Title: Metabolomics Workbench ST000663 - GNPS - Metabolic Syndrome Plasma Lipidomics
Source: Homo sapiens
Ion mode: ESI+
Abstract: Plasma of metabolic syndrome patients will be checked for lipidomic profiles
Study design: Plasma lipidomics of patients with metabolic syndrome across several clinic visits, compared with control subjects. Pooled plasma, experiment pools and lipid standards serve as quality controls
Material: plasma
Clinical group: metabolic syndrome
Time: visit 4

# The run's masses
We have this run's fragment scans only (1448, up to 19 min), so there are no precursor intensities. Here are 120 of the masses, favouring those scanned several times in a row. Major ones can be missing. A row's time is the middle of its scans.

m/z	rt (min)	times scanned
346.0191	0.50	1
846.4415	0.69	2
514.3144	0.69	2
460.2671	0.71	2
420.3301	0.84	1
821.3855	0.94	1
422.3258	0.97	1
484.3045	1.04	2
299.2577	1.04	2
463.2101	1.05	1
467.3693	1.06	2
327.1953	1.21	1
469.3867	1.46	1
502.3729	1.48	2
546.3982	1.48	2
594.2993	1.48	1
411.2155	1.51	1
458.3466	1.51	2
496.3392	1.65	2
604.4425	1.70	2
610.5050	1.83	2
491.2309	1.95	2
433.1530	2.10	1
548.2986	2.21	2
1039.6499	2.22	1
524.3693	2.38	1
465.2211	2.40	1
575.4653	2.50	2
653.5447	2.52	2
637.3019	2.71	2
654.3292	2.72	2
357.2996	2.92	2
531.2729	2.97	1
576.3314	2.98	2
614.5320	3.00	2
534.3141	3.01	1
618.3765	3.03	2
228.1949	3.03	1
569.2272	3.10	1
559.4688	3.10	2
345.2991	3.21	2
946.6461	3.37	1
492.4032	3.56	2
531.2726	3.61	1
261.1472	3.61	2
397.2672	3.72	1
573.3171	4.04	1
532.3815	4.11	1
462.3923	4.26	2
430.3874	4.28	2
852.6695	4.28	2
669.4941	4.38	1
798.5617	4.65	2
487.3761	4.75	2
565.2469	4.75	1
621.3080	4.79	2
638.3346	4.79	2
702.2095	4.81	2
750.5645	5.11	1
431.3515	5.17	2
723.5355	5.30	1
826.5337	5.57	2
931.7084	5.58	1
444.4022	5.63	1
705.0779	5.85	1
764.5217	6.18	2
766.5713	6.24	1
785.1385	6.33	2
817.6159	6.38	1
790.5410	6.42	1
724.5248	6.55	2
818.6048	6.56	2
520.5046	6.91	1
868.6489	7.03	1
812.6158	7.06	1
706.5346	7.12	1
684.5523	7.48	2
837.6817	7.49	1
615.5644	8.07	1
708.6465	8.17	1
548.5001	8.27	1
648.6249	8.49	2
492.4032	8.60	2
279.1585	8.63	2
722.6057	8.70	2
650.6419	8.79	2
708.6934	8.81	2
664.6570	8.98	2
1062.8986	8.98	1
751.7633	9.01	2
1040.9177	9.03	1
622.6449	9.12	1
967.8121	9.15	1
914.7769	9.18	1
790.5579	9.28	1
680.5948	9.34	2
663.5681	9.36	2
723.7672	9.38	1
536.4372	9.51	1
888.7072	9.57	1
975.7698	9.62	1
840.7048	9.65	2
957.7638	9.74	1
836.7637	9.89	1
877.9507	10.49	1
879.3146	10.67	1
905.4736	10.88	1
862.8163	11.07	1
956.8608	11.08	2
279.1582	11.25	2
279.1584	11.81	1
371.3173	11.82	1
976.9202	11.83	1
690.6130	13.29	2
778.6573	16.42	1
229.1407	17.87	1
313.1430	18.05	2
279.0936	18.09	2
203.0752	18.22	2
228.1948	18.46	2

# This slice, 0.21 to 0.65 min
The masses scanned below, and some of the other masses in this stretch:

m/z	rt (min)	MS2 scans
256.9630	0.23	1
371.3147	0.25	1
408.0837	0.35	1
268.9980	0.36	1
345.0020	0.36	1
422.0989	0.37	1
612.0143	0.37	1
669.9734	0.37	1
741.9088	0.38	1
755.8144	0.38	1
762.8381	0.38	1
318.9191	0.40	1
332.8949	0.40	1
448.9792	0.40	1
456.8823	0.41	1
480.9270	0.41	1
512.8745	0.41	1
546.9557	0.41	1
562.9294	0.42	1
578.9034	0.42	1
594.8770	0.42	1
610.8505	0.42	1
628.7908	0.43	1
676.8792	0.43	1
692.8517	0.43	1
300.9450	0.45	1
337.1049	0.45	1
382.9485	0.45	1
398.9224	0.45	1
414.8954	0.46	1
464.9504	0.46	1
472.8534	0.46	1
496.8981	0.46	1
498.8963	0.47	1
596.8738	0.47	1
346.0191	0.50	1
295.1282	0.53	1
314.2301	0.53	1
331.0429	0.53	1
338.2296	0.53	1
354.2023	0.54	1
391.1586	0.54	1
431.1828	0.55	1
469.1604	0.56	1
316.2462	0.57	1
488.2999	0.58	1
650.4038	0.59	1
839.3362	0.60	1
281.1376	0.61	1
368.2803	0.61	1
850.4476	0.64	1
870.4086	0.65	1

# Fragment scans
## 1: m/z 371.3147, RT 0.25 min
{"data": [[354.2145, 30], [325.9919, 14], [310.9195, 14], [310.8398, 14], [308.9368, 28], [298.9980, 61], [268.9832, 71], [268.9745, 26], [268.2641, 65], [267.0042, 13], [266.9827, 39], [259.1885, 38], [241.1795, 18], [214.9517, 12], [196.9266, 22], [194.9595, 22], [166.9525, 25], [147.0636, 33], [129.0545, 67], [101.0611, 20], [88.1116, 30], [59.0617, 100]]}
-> Tentative composition C22H43O4+. The call may need more than this one scan.

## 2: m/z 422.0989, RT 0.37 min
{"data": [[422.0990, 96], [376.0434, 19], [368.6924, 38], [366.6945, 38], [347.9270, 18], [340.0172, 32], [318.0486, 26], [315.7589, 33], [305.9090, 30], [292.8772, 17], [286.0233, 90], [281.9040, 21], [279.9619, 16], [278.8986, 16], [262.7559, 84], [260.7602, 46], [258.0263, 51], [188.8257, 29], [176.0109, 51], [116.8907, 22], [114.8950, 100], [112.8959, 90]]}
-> Tentative composition C20H21ClNO7+.

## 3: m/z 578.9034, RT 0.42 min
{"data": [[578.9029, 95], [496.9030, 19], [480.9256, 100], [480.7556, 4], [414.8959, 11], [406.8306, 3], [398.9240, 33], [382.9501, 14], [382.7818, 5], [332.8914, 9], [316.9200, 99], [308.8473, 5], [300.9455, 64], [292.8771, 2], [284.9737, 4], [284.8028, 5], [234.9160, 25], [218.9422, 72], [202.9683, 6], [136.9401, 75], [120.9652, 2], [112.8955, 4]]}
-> Reads as inorganic or metal-containing ion.

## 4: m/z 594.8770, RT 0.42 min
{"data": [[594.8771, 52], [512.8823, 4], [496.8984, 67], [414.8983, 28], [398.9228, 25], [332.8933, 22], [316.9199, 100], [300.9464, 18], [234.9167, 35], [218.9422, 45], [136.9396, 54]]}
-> Reads as inorganic or metal-containing ion.

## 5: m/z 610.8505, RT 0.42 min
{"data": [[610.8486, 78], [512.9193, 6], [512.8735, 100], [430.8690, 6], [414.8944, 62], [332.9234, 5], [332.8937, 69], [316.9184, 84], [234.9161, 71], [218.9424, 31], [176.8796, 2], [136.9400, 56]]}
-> Reads as inorganic or metal-containing ion.

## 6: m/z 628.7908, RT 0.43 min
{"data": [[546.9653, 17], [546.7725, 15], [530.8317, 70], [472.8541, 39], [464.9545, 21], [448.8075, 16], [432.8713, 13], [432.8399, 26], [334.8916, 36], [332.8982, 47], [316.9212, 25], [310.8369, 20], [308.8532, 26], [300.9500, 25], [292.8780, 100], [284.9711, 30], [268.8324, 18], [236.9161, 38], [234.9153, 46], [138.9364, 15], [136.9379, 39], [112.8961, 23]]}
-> Reads as inorganic or metal-containing ion.

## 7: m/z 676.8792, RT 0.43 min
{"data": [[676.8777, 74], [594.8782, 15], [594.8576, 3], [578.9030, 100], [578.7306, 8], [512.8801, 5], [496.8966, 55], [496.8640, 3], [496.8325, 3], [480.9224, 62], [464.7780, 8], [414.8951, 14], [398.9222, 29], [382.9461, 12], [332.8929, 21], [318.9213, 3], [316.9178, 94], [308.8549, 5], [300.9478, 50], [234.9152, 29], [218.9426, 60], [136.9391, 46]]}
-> Reads as inorganic or metal-containing ion.

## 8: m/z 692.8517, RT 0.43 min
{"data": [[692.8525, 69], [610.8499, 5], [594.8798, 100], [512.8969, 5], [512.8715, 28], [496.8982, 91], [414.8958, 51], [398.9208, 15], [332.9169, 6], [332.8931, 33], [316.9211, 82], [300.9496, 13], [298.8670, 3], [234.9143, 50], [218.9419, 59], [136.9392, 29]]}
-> Reads as inorganic or metal-containing ion.

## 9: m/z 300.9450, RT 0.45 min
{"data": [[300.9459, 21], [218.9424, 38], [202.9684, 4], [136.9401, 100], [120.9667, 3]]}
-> Reads as inorganic or metal-containing ion.

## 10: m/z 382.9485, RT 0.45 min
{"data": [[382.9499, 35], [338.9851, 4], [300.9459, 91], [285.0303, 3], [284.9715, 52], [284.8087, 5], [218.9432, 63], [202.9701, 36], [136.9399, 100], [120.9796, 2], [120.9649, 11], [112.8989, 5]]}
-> Reads as inorganic or metal-containing ion.

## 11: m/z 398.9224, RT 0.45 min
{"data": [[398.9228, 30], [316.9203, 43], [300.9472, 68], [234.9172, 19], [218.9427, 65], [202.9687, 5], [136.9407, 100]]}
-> Reads as inorganic or metal-containing ion.

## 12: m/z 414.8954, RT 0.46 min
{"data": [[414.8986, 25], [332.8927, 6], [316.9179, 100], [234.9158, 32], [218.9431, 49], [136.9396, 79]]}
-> Reads as inorganic or metal-containing ion.

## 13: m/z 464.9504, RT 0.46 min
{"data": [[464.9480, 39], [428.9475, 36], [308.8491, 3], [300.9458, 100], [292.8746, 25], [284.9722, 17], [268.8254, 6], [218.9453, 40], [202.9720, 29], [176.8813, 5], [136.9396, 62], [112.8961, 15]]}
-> Reads as inorganic or metal-containing ion.

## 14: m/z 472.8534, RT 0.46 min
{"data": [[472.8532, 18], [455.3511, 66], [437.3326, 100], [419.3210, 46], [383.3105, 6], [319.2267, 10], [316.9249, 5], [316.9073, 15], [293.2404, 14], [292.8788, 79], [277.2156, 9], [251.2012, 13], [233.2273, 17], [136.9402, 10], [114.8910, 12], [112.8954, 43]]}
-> Reads as inorganic or metal-containing ion. A better scan would help confirm this.

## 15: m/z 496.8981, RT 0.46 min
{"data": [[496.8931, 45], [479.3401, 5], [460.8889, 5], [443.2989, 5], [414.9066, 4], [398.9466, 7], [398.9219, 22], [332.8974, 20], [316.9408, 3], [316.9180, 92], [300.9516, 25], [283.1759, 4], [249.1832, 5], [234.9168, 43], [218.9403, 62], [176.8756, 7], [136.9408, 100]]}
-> Reads as inorganic or metal-containing ion.

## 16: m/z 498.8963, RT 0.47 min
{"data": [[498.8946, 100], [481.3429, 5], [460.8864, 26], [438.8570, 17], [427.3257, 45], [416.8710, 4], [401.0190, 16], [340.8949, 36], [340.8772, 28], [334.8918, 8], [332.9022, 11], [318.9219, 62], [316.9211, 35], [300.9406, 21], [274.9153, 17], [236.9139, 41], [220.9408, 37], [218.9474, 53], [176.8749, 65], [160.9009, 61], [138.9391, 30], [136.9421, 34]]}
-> Reads as inorganic or metal-containing ion. A better scan would help confirm this.

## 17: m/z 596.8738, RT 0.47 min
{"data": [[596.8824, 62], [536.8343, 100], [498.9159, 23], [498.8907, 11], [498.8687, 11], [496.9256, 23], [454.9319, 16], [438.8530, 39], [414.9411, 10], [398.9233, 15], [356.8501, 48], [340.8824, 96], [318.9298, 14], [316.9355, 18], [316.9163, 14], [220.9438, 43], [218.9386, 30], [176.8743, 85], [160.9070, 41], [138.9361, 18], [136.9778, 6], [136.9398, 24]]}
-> Reads as inorganic or metal-containing ion. A better scan would help confirm this.

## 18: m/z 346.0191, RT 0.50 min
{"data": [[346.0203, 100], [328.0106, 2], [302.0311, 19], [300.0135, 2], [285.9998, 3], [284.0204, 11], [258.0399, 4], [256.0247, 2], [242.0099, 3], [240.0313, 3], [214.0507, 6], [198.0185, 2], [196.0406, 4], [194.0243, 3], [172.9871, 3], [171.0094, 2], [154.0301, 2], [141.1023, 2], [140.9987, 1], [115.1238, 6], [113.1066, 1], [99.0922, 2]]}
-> Reads as metal adduct ion.

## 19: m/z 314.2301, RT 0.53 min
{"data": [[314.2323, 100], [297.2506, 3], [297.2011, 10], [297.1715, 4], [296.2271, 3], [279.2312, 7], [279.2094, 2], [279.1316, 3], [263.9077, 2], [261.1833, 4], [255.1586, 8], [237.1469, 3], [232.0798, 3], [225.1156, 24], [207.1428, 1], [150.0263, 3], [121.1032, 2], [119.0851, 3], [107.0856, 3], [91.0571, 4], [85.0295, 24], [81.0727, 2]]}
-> Ion formula C17H32NO4+; adduct and structure open. A better scan would help confirm this.

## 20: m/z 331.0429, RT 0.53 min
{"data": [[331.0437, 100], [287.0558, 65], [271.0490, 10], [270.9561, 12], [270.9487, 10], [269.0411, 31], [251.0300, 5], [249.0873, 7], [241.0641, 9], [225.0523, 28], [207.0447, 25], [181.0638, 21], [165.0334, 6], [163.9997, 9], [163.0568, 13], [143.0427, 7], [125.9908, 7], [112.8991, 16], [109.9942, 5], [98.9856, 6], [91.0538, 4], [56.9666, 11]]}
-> Neutral losses: CO2 to 287.0558. Fragments with one fitting formula: 91.0538 C7H7+.

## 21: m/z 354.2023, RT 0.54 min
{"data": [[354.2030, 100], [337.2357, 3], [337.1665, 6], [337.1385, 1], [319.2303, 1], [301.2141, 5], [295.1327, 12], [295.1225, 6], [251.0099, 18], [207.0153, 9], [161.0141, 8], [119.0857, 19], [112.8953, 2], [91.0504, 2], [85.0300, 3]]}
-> Tentative composition C17H33KNO4+. This ion alone may not settle the call.

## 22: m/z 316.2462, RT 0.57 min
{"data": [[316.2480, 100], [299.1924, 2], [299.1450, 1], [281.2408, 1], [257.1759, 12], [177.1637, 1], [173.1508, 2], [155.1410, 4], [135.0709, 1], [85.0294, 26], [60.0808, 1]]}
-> Lipid: CAR 10:0 (C17H33NO4, [M+H]+).
Fragment ions:
  316.2480 = precursor
  257.1759 = C14H25O4+ (loss of C3H9N)
  85.0294 = C4H5O2+
  60.0808 = C3H10N+

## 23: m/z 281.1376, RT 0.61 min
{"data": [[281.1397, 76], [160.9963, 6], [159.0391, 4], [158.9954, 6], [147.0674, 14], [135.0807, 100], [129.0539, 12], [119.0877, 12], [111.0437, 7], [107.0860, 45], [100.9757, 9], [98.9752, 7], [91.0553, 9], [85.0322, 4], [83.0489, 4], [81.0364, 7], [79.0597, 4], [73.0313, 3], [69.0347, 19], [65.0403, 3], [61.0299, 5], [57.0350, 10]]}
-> Tentative composition C15H21O5+. A better scan would help confirm this.
Fragment ions:
  281.1397 = precursor
  135.0807 = C9H11O+
  129.0539 = C6H9O3+
  111.0437 = C6H7O2+
  107.0860 = C8H11+
  91.0553 = C7H7+
  83.0489 = C5H7O+

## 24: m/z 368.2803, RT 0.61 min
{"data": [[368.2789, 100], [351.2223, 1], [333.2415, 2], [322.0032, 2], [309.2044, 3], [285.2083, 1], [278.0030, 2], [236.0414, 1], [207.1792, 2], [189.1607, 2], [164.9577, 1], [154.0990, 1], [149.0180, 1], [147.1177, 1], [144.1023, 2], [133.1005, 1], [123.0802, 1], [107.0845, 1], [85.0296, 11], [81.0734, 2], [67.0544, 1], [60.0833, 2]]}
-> Tentative composition C21H38NO4+. A better scan would help confirm this.

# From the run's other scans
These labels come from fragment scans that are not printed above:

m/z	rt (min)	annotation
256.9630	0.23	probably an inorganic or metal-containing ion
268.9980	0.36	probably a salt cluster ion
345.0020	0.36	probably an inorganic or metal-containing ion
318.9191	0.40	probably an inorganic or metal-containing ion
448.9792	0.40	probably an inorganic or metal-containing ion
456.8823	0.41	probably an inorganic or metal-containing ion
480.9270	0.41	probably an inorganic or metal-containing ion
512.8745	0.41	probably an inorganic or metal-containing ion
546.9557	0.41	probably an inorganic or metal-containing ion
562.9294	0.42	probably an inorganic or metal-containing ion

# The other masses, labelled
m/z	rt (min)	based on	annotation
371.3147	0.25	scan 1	tentatively C22H43O4+
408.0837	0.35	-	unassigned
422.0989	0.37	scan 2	tentatively C20H21ClNO7+
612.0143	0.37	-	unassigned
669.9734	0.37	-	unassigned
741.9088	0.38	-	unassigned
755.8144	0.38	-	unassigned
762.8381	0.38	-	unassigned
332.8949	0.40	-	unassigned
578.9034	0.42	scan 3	probably an inorganic or metal-containing ion
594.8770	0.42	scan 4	probably an inorganic or metal-containing ion
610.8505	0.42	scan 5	probably an inorganic or metal-containing ion
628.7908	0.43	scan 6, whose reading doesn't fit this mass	unassigned
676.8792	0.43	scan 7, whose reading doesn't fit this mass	unassigned
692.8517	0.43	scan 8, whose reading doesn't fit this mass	unassigned
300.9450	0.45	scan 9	probably an inorganic or metal-containing ion
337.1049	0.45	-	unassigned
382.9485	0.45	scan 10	probably an inorganic or metal-containing ion
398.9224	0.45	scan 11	probably an inorganic or metal-containing ion
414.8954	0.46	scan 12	probably an inorganic or metal-containing ion
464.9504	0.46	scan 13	probably an inorganic or metal-containing ion
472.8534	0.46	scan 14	probably an inorganic or metal-containing ion
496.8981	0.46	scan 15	probably an inorganic or metal-containing ion
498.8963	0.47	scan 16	probably an inorganic or metal-containing ion
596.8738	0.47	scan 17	probably an inorganic or metal-containing ion
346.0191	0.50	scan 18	probably a metal adduct ion
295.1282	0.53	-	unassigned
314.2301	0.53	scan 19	probably C17H32NO4+
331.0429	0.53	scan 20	unassigned
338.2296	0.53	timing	probably [M+Na]+ of the molecule that gives 316.2462 (CAR 10:0)
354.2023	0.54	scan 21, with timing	probably [M+K]+ of the molecule that gives 316.2462 (CAR 10:0)
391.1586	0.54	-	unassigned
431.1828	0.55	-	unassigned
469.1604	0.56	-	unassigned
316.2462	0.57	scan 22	CAR 10:0, C17H33NO4 [M+H]+
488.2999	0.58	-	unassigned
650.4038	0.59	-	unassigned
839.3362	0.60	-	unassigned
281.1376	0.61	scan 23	tentatively C15H21O5+
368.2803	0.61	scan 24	tentatively C21H38NO4+
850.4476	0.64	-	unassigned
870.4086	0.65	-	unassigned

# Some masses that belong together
- At 0.57 min, 3 masses probably come from one molecule, CAR 10:0 (C17H33NO4): 316.2462 [M+H]+, 338.2296 [M+Na]+ and 354.2023 [M+K]+.